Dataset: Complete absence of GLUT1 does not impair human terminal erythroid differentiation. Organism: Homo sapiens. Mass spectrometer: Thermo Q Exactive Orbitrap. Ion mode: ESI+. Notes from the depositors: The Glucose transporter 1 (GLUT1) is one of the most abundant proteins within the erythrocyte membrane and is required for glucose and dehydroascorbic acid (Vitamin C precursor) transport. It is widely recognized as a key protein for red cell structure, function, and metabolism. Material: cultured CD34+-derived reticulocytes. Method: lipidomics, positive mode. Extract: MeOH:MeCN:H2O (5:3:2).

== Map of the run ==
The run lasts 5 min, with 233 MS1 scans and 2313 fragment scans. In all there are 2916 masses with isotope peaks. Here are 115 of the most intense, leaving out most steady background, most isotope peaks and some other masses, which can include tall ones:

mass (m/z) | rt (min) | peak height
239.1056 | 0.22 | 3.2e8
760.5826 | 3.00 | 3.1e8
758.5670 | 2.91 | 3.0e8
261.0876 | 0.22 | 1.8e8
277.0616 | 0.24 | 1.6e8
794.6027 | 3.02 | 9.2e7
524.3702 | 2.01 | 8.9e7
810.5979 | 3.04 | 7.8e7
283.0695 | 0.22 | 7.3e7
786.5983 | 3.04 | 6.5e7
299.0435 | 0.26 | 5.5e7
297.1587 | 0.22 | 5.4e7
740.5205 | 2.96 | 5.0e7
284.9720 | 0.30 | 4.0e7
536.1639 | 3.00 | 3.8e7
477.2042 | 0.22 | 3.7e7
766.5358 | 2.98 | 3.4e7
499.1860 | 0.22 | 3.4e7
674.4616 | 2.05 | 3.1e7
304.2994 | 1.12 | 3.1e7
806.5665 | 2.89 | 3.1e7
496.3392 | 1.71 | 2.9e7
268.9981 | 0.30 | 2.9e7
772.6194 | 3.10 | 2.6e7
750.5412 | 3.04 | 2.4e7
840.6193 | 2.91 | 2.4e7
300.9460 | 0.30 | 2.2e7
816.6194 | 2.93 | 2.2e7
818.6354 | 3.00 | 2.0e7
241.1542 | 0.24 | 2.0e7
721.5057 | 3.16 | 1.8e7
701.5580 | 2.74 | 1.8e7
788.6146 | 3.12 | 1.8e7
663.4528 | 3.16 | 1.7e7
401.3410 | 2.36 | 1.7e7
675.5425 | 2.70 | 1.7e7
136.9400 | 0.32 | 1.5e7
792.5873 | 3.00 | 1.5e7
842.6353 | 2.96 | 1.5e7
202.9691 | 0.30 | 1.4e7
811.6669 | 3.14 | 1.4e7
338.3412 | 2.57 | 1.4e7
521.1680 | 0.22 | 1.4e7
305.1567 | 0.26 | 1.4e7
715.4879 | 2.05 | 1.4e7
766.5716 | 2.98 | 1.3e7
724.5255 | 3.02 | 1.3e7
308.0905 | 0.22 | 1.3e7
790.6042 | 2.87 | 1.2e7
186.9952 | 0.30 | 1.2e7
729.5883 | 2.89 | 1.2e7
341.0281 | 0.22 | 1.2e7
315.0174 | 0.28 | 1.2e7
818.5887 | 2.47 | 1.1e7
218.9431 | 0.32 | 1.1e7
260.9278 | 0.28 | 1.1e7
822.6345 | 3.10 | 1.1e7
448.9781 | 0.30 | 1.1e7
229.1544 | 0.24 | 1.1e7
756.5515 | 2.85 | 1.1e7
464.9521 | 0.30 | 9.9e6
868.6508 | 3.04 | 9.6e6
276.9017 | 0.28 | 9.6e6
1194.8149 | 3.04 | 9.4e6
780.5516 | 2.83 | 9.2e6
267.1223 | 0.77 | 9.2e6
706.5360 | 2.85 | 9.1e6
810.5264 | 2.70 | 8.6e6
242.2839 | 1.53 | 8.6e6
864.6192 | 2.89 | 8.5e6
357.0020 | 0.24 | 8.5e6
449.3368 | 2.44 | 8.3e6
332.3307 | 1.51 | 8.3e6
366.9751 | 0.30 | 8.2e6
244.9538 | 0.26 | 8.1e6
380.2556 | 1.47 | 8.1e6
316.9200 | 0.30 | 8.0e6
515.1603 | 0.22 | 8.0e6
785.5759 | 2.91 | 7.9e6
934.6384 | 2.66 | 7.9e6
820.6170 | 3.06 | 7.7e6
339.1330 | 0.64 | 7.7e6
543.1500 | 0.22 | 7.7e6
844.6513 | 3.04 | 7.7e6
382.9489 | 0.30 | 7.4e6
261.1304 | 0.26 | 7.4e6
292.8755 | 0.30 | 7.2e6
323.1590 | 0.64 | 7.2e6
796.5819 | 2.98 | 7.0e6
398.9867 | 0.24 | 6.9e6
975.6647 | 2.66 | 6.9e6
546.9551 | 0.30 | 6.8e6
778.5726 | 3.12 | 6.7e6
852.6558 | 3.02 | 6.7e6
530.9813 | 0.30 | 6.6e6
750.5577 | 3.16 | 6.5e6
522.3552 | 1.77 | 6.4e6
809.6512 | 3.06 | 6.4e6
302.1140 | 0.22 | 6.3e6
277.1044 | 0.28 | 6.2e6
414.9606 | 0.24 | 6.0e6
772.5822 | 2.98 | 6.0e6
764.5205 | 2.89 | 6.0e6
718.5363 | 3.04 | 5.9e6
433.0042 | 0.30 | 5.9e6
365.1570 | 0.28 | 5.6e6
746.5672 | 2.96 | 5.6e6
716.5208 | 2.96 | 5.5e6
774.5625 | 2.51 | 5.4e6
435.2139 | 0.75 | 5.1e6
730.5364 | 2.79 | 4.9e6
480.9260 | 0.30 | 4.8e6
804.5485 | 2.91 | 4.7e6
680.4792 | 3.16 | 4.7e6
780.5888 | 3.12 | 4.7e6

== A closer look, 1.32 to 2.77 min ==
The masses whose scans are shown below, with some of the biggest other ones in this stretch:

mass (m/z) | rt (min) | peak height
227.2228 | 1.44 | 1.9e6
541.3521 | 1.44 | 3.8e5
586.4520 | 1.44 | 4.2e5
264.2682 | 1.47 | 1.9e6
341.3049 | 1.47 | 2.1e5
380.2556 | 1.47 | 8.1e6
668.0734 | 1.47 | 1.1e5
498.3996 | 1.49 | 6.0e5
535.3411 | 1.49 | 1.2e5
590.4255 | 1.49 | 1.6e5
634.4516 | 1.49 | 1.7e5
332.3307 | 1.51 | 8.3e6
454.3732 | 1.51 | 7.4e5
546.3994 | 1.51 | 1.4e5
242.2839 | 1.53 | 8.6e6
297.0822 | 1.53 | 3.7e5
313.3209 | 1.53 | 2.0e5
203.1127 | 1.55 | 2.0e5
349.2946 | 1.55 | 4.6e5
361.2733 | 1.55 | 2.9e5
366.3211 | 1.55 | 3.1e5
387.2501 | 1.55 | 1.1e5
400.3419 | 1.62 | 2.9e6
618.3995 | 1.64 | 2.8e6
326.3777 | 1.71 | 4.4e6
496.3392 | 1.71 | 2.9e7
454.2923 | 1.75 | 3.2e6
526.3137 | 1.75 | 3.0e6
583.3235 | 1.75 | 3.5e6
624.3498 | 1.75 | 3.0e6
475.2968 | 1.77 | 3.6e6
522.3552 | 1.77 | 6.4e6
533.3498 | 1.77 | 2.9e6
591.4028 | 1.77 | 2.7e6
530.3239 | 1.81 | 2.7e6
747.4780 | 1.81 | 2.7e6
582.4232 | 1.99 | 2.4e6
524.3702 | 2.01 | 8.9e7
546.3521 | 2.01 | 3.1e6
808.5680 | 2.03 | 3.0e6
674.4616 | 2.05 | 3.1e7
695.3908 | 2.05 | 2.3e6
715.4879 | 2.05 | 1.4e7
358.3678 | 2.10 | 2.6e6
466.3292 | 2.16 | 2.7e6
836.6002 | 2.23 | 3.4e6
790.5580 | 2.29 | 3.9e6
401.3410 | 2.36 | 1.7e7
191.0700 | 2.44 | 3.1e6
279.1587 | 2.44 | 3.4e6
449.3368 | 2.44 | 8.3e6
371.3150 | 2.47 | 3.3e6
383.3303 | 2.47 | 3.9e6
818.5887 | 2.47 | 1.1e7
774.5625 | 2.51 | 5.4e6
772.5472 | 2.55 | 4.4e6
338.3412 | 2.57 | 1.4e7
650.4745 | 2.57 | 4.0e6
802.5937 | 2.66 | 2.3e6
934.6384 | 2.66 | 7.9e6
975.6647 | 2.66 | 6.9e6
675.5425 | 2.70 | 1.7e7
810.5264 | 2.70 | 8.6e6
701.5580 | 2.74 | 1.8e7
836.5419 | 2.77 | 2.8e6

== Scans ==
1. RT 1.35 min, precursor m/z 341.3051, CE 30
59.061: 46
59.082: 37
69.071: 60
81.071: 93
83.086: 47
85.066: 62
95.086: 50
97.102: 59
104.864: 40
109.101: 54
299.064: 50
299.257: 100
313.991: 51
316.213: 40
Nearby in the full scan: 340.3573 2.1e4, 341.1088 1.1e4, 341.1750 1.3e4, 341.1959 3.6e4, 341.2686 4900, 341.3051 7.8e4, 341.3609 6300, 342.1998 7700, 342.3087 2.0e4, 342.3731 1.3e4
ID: The ion is C21H41O3+. The spectrum may be mixed.
Peak formulas, by exact mass:
  69.071 = C5H9+
  81.071 = C6H9+
  83.086 = C6H11+
  85.066 = C5H9O+
  95.086 = C7H11+
  97.102 = C7H13+
  109.101 = C8H13+

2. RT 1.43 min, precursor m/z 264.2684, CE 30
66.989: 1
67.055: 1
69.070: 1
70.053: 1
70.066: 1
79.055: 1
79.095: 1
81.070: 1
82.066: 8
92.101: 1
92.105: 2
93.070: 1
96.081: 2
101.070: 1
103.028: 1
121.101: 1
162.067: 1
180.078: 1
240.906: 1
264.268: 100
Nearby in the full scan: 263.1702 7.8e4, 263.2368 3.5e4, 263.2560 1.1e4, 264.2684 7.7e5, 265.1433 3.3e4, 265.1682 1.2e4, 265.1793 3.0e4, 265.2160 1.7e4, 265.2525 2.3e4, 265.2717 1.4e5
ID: Tentative composition C18H34N+.
Peak formulas, by exact mass:
  67.055 = C5H7+
  69.070 = C5H9+
  70.066 = C4H8N+
  79.055 = C6H7+
  81.070 = C6H9+
  82.066 = C5H8N+
  93.070 = C7H9+
  96.081 = C6H10N+
  121.101 = C9H13+
  264.268 = precursor
Structure candidates for C18H33N [M+H]+, most likely first:
  5-[(E)-dec-2-enyl]-1,2,3,5,6,7,8,8a-octahydroindolizine, CCCCCCCC=CCC1CCCC2CCCN12 (0.24)
  2-[(3E,5E)-dodeca-3,5-dienyl]-1-ethylpyrrolidine, CCCCCCC=CC=CCCC1CCCN1CC (0.06)
  not listed (0.70)

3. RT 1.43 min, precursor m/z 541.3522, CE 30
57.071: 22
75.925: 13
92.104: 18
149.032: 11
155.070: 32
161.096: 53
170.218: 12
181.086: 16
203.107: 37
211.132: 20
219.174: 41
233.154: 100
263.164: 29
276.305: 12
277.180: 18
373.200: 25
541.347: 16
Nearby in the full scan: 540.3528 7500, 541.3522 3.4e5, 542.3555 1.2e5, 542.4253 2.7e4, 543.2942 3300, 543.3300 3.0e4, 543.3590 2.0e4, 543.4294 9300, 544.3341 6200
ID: Candidate ion formulas, none certain: C33H49O6+, score 0.74. If C33H49O6+: assigned ions: 277.180 C17H25O3+, 263.164 C16H23O3+, 233.154 C15H21O2+, 219.174 C15H23O+, 203.107 C13H15O2+, 181.086 C10H13O3+, 161.096 C11H13O+, 155.070 C8H11O3+, 57.071 C4H9+.

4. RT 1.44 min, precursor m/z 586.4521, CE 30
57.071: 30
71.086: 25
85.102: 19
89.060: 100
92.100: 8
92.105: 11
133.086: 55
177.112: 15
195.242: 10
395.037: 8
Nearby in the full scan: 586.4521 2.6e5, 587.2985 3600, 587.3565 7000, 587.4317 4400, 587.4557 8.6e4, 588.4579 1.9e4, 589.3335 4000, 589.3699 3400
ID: [M+NH4]+ of C29H60O10; a weak lead is CCCCCCCCCCCOCCOCCOCCOCCOCCOCCOCCOCCOCCO or something close to it. Class: Organooxygen compounds.
Peak formulas, by exact mass:
  57.071 = C4H9+
  71.086 = C5H11+
  85.102 = C6H13+
  89.060 = C4H9O2+
  133.086 = C6H13O3+
  177.112 = C8H17O4+

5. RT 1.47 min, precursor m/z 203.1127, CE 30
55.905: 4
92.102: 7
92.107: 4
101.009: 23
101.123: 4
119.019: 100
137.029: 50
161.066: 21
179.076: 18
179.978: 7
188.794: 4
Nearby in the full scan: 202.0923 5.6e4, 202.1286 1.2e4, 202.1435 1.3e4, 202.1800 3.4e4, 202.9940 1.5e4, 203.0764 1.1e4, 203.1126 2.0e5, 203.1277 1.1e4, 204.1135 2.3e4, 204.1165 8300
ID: Reads as magnesium adduct ion (MgC8H19O4+).

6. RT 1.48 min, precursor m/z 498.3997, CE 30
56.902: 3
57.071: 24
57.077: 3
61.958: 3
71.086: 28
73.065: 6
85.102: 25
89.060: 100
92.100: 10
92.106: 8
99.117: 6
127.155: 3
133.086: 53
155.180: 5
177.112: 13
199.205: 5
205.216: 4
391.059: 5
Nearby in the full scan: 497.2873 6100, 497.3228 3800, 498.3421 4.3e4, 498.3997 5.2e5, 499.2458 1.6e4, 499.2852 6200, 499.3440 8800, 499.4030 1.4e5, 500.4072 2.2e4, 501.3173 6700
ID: [M+NH4]+ of C25H52O8; a weak lead is CCCCCCCCCCCOCCOCCOCCOCCOCCOCCOCCO or something close to it. Class: Organooxygen compounds.
Peak formulas, by exact mass:
  57.071 = C4H9+
  71.086 = C5H11+
  73.065 = C4H9O+
  85.102 = C6H13+
  89.060 = C4H9O2+
  99.117 = C7H15+
  133.086 = C6H13O3+
  155.180 = C11H23+
  177.112 = C8H17O4+
  199.205 = C13H27O+

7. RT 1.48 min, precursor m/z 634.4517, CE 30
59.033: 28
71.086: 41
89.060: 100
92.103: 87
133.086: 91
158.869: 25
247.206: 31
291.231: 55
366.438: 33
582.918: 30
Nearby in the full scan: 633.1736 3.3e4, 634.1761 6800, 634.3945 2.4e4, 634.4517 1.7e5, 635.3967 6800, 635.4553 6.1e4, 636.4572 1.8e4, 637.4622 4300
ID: Tentatively Nonoxynol-9, CCCCCCCCCc1ccc(OCCOCCOCCOCCOCCOCCOCCOCCOCCO)cc1 (C33H60O10, [M+NH4]+). Class: Phenol ethers.
Peak formulas, by exact mass:
  71.086 = C5H11+
  89.060 = C4H9O2+
  133.086 = C6H13O3+
  247.206 = C17H27O+
Structure candidates for C33H60O10 [M+NH4]+, most likely first:
  Nonoxynol-9, CCCCCCCCCc1ccc(OCCOCCOCCOCCOCCOCCOCCOCCOCCO)cc1 (0.66)
  not listed (0.34)

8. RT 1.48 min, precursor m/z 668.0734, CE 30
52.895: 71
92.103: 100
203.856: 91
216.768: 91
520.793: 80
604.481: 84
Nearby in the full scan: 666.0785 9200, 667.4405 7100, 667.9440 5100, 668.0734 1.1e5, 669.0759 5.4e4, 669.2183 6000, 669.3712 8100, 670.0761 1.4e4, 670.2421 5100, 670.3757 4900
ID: Reads as inorganic or metal-containing ion.

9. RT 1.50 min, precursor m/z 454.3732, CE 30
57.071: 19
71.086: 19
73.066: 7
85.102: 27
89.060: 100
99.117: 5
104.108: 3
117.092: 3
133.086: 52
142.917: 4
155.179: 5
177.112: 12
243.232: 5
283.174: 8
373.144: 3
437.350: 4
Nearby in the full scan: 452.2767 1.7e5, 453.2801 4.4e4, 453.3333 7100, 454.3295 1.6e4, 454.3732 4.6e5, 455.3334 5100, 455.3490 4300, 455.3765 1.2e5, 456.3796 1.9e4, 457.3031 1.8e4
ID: [M+NH4]+ of C23H48O7; a weak lead is CCCCCCCCCCCOCCOCCOCCOCCOCCOCCO or something close to it. Class: Organooxygen compounds.
Peak formulas, by exact mass:
  57.071 = C4H9+
  71.086 = C5H11+
  73.066 = C4H9O+
  85.102 = C6H13+
  89.060 = C4H9O2+
  99.117 = C7H15+
  133.086 = C6H13O3+
  155.179 = C11H23+
  177.112 = C8H17O4+
  243.232 = C15H31O2+
  437.350 = C23H49O7+

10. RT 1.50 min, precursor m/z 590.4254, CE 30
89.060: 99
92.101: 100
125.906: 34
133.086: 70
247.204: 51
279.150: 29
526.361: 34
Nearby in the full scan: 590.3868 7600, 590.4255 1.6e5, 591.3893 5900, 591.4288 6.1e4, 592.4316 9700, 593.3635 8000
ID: Tentative composition C31H60NO9+.

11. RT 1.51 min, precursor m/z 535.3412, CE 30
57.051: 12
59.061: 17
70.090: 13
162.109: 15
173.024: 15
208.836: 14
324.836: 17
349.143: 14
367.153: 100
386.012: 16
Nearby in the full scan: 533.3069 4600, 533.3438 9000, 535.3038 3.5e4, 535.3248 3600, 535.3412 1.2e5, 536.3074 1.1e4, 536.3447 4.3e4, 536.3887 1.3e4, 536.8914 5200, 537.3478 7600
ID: Tentative composition C34H47O5+.

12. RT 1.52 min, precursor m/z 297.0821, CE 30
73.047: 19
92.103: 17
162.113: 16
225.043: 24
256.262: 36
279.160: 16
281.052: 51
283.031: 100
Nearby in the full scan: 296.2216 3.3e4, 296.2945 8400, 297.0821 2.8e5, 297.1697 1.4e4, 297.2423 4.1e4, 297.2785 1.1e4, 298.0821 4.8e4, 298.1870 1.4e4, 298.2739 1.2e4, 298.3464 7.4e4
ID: Reads as metal adduct ion. A better scan would help confirm this.

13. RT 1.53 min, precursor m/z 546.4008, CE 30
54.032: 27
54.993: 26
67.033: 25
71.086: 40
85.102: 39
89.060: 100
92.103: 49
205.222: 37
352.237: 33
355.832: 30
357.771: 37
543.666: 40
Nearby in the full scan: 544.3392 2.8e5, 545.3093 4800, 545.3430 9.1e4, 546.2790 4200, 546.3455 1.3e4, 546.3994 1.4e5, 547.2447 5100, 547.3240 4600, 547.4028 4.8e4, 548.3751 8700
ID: The ion is C29H56NO8+. A better scan would help confirm this. Much of the strong signal is not assigned to this ion.

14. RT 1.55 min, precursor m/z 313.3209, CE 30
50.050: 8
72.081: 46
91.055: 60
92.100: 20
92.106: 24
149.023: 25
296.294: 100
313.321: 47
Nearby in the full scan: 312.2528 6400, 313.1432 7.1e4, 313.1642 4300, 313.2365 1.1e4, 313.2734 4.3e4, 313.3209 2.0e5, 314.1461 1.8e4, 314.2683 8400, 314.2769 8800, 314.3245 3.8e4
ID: Ion C19H41N2O+, likely [M+H]+ of C19H40N2O; structure open.

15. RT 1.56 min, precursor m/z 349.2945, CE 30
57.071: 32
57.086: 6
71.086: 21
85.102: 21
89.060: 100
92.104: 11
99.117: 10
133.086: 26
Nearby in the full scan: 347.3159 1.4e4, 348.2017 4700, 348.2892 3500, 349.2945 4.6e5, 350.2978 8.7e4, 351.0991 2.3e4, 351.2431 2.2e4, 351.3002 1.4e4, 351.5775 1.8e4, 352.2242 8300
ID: [M+H]+ of C19H40O5; probably 2-[2-[2-(2-undecoxyethoxy)ethoxy]ethoxy]ethanol, CCCCCCCCCCCOCCOCCOCCOCCO or a near isomer. Class: Organooxygen compounds.
Peak formulas, by exact mass:
  57.071 = C4H9+
  71.086 = C5H11+
  85.102 = C6H13+
  99.117 = C7H15+

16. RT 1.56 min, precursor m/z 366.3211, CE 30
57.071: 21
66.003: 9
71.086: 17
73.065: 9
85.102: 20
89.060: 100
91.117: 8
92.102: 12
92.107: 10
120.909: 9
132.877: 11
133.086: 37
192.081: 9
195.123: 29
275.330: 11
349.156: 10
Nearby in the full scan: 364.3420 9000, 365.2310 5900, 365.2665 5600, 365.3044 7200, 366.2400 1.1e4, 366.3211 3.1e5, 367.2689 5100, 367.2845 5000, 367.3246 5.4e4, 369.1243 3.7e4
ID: Comes out with scan 15, and the two masses fit one molecule, C19H40O5, as [M+H]+ there and [M+NH4]+ here. [M+NH4]+ of C19H40O5; a weak lead is 2-[2-[2-(2-undecoxyethoxy)ethoxy]ethoxy]ethanol, CCCCCCCCCCCOCCOCCOCCOCCO or something close to it. Class: Organooxygen compounds.
Peak formulas, by exact mass:
  57.071 = C4H9+
  71.086 = C5H11+
  73.065 = C4H9O+
  85.102 = C6H13+
  195.123 = C8H19O5+

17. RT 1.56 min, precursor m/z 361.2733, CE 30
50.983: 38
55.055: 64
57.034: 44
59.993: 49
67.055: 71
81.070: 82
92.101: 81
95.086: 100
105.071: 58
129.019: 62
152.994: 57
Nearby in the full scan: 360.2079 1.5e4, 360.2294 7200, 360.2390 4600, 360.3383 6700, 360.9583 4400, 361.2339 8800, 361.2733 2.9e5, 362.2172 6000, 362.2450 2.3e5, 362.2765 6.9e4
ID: Tentatively Drostanolone propionate, CCC(=O)OC1CCC2C3CCC4CC(=O)C(C)CC4(C)C3CCC12C (C23H36O3, [M+H]+). Class: Steroids and steroid derivatives.
Peak formulas, by exact mass:
  55.055 = C4H7+
  57.034 = C3H5O+
  67.055 = C5H7+
  81.070 = C6H9+
  95.086 = C7H11+
  105.071 = C8H9+
Structure candidates for C23H36O3 [M+H]+, most likely first:
  Drostanolone propionate, CCC(=O)OC1CCC2C3CCC4CC(=O)C(C)CC4(C)C3CCC12C (0.53)
  not listed (0.47)

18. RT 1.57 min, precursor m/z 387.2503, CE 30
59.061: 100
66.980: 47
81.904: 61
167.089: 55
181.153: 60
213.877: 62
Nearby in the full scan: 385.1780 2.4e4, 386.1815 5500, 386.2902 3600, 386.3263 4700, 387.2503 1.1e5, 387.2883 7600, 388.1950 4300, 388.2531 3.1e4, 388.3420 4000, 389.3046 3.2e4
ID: Appears at about the same time as scan 15, and the two masses fit one molecule, C19H40O5, as [M+H]+ there and [M+K]+ here. That would make the ion C19H40KO5+.

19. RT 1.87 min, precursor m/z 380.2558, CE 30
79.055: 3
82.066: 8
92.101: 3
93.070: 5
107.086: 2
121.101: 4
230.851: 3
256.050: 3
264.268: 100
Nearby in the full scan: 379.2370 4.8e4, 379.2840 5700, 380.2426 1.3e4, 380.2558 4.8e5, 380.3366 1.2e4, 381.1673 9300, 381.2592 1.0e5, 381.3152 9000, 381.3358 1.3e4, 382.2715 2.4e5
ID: SPBP 18:1;O2, C18H38NO5P, [M+H]+ (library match).
Peak formulas, by exact mass:
  79.055 = C6H7+
  82.066 = C5H8N+
  93.070 = C7H9+
  107.086 = C8H11+
  121.101 = C9H13+

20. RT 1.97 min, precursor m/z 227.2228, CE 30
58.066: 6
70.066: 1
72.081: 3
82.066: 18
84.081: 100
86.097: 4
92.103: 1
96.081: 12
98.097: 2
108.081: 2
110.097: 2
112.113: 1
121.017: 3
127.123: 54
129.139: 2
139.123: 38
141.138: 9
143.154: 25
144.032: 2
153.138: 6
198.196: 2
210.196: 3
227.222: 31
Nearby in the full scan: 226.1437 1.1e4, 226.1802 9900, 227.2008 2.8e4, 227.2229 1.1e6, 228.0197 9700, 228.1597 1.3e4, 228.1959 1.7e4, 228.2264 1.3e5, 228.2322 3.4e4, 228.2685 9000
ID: Ion C12H27N4+, likely [M+H]+ of C12H26N4; structure open.
Peak formulas, by exact mass:
  58.066 = C3H8N+
  82.066 = C5H8N+
  84.081 = C5H10N+
  86.097 = C5H12N+
  96.081 = C6H10N+
  127.123 = C7H15N2+
  139.123 = C8H15N2+
  141.138 = C8H17N2+
  143.154 = C8H19N2+
  227.222 = precursor
Structure candidates for C12H26N4 [M+H]+, most likely first:
  1,5,9,13-tetrazacyclohexadec-13-ene, C1=NCCCNCCCNCCCNCC1 (0.28)
  2-[4-(1,3-diazinan-2-yl)butyl]-1,3-diazinane, C1CNC(CCCCC2NCCCN2)NC1 (0.06)
  1,4,8,11-tetrazabicyclo[6.6.2]hexadecane, C1CNCCN2CCCNCCN(C1)CC2 (0.05)
  1-[4-(1,3-diazinan-2-yl)butyl]-1,3-diazinane, C1CNC(CCCCN2CCCNC2)NC1 (0.03)
  not listed (0.58)

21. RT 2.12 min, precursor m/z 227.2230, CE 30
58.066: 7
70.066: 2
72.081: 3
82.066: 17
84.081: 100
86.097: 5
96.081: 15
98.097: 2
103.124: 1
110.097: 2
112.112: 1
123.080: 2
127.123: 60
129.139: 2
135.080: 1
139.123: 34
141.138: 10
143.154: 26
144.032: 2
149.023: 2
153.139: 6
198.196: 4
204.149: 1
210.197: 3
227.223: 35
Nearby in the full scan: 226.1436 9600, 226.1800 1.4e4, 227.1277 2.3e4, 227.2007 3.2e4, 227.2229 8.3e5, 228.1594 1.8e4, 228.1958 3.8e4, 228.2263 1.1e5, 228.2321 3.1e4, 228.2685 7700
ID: Ion C12H27N4+, likely [M+H]+ of C12H26N4; structure open.
Peak formulas, by exact mass:
  58.066 = C3H8N+
  82.066 = C5H8N+
  84.081 = C5H10N+
  86.097 = C5H12N+
  96.081 = C6H10N+
  127.123 = C7H15N2+
  139.123 = C8H15N2+
  141.138 = C8H17N2+
  143.154 = C8H19N2+
  153.139 = C9H17N2+
  227.223 = precursor
Structure candidates for C12H26N4 [M+H]+, most likely first:
  1,5,9,13-tetrazacyclohexadec-13-ene, C1=NCCCNCCCNCCCNCC1 (0.28)
  2-[4-(1,3-diazinan-2-yl)butyl]-1,3-diazinane, C1CNC(CCCCC2NCCCN2)NC1 (0.06)
  1,4,8,11-tetrazabicyclo[6.6.2]hexadecane, C1CNCCN2CCCNCCN(C1)CC2 (0.05)
  1-[4-(1,3-diazinan-2-yl)butyl]-1,3-diazinane, C1CNC(CCCCN2CCCNC2)NC1 (0.03)
  not listed (0.58)

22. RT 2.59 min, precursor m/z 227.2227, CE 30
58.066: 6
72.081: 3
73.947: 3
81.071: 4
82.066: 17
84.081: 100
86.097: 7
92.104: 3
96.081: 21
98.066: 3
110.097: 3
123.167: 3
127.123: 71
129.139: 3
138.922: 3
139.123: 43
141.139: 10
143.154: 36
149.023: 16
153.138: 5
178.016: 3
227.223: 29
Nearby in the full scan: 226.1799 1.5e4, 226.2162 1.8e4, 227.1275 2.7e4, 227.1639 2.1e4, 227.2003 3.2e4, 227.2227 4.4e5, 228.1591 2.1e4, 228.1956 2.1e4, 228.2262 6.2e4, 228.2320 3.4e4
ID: Ion C12H27N4+, likely [M+H]+ of C12H26N4; structure open.
Peak formulas, by exact mass:
  58.066 = C3H8N+
  82.066 = C5H8N+
  84.081 = C5H10N+
  86.097 = C5H12N+
  96.081 = C6H10N+
  127.123 = C7H15N2+
  139.123 = C8H15N2+
  141.139 = C8H17N2+
  143.154 = C8H19N2+
  153.138 = C9H17N2+
  227.223 = precursor
Structure candidates for C12H26N4 [M+H]+, most likely first:
  1,5,9,13-tetrazacyclohexadec-13-ene, C1=NCCCNCCCNCCCNCC1 (0.28)
  2-[4-(1,3-diazinan-2-yl)butyl]-1,3-diazinane, C1CNC(CCCCC2NCCCN2)NC1 (0.06)
  1,4,8,11-tetrazabicyclo[6.6.2]hexadecane, C1CNCCN2CCCNCCN(C1)CC2 (0.05)
  1-[4-(1,3-diazinan-2-yl)butyl]-1,3-diazinane, C1CNC(CCCCN2CCCNC2)NC1 (0.03)
  not listed (0.58)

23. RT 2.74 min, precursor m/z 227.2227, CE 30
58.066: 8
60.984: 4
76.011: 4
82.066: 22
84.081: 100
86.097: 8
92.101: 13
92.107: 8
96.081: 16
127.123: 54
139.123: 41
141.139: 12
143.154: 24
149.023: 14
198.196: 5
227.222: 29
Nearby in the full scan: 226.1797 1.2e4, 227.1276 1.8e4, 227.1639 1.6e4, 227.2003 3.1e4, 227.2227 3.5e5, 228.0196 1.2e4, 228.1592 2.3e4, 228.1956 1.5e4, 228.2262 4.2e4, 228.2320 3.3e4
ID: Ion C12H27N4+, likely [M+H]+ of C12H26N4; structure open.
Peak formulas, by exact mass:
  58.066 = C3H8N+
  82.066 = C5H8N+
  84.081 = C5H10N+
  86.097 = C5H12N+
  96.081 = C6H10N+
  127.123 = C7H15N2+
  139.123 = C8H15N2+
  141.139 = C8H17N2+
  143.154 = C8H19N2+
  198.196 = C11H24N3+
  227.222 = precursor
Structure candidates for C12H26N4 [M+H]+, most likely first:
  1,5,9,13-tetrazacyclohexadec-13-ene, C1=NCCCNCCCNCCCNCC1 (0.28)
  2-[4-(1,3-diazinan-2-yl)butyl]-1,3-diazinane, C1CNC(CCCCC2NCCCN2)NC1 (0.06)
  1,4,8,11-tetrazabicyclo[6.6.2]hexadecane, C1CNCCN2CCCNCCN(C1)CC2 (0.05)
  1-[4-(1,3-diazinan-2-yl)butyl]-1,3-diazinane, C1CNC(CCCCN2CCCNC2)NC1 (0.03)
  not listed (0.58)

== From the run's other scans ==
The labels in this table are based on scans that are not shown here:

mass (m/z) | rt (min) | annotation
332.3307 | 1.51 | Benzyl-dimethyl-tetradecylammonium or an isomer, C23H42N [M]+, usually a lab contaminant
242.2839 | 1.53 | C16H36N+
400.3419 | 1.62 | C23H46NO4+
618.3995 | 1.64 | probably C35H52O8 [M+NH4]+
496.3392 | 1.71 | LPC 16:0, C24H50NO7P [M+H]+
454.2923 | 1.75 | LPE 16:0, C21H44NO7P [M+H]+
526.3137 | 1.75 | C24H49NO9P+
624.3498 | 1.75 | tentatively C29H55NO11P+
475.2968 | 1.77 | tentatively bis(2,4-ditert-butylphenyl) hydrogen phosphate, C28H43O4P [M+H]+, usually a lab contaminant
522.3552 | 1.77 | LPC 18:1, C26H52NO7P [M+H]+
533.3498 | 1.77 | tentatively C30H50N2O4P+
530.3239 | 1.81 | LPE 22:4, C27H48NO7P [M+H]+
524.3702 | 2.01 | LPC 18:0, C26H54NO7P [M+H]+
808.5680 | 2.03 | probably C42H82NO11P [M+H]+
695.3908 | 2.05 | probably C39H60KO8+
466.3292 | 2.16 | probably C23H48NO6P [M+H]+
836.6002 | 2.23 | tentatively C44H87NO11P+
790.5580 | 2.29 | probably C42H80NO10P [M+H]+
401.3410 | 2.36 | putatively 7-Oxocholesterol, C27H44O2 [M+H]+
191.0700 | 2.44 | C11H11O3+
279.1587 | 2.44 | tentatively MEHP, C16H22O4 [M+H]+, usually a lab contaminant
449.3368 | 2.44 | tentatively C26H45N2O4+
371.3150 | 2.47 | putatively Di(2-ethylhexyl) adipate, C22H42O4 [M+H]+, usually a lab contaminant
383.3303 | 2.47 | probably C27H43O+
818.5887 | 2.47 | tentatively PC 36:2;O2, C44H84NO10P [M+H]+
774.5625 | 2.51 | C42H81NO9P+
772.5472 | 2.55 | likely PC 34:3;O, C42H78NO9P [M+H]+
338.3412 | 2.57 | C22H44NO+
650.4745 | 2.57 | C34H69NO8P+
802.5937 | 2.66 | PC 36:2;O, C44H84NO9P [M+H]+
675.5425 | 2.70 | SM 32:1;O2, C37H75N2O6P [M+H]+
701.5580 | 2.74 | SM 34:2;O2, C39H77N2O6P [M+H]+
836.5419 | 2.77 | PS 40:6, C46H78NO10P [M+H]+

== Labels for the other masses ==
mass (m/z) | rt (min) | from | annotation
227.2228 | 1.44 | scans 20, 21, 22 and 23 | probably C12H26N4 [M+H]+
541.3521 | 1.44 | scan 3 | unlabelled
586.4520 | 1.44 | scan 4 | tentatively CCCCCCCCCCCOCCOCCOCCOCCOCCOCCOCCOCCOCCO or an isomer, C29H60O10 [M+NH4]+, usually a lab contaminant
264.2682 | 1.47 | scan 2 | tentatively C18H34N+
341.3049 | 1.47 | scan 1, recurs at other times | C21H41O3+ (the spectrum may be mixed) (perhaps background, or a peak's tail)
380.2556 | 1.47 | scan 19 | putatively SPBP 18:1;O2, C18H38NO5P [M+H]+
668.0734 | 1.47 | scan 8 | probably an inorganic or metal-containing ion
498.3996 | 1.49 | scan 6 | tentatively CCCCCCCCCCCOCCOCCOCCOCCOCCOCCOCCO or an isomer, C25H52O8 [M+NH4]+, usually a lab contaminant
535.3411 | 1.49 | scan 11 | tentatively C34H47O5+
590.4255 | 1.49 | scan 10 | tentatively C31H60NO9+
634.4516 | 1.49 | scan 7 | tentatively Nonoxynol-9, C33H60O10 [M+NH4]+, usually a lab contaminant
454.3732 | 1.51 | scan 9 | tentatively CCCCCCCCCCCOCCOCCOCCOCCOCCOCCO or an isomer, C23H48O7 [M+NH4]+, usually a lab contaminant
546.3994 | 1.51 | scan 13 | probably C29H56NO8+ (the spectrum may be mixed)
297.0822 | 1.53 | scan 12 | probably a metal adduct ion
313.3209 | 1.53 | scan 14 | probably C19H40N2O [M+H]+
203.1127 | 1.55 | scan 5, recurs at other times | probably a magnesium adduct ion (perhaps background, or a peak's tail)
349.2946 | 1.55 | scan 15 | likely 2-[2-[2-(2-undecoxyethoxy)ethoxy]ethoxy]ethanol or an isomer, C19H40O5 [M+H]+, usually a lab contaminant
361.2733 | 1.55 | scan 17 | tentatively Drostanolone propionate, C23H36O3 [M+H]+
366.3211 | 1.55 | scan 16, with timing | probably [M+NH4]+ of the molecule that gives 349.2946 (C19H40O5), usually a lab contaminant
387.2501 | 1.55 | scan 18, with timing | probably [M+K]+ of the molecule that gives 349.2946 (C19H40O5), usually a lab contaminant
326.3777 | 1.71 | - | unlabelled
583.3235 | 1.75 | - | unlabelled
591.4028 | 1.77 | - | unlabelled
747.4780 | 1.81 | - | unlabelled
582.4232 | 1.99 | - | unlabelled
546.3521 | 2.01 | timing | probably [M+Na]+ of the molecule that gives 524.3702 (LPC 18:0)
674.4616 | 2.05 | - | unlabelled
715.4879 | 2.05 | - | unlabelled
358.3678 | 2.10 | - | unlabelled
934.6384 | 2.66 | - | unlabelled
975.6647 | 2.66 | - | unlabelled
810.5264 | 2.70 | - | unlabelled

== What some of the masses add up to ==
- At 1.55 min, 3 masses probably come from one molecule, likely 2-[2-[2-(2-undecoxyethoxy)ethoxy]ethoxy]ethanol or an isomer (C19H40O5), usually a lab contaminant: 349.2946 [M+H]+, 366.3211 [M+NH4]+ and 387.2501 [M+K]+.
- At 2.01 min, 2 masses probably come from one molecule, LPC 18:0 (C26H54NO7P): 524.3702 [M+H]+ and 546.3521 [M+Na]+.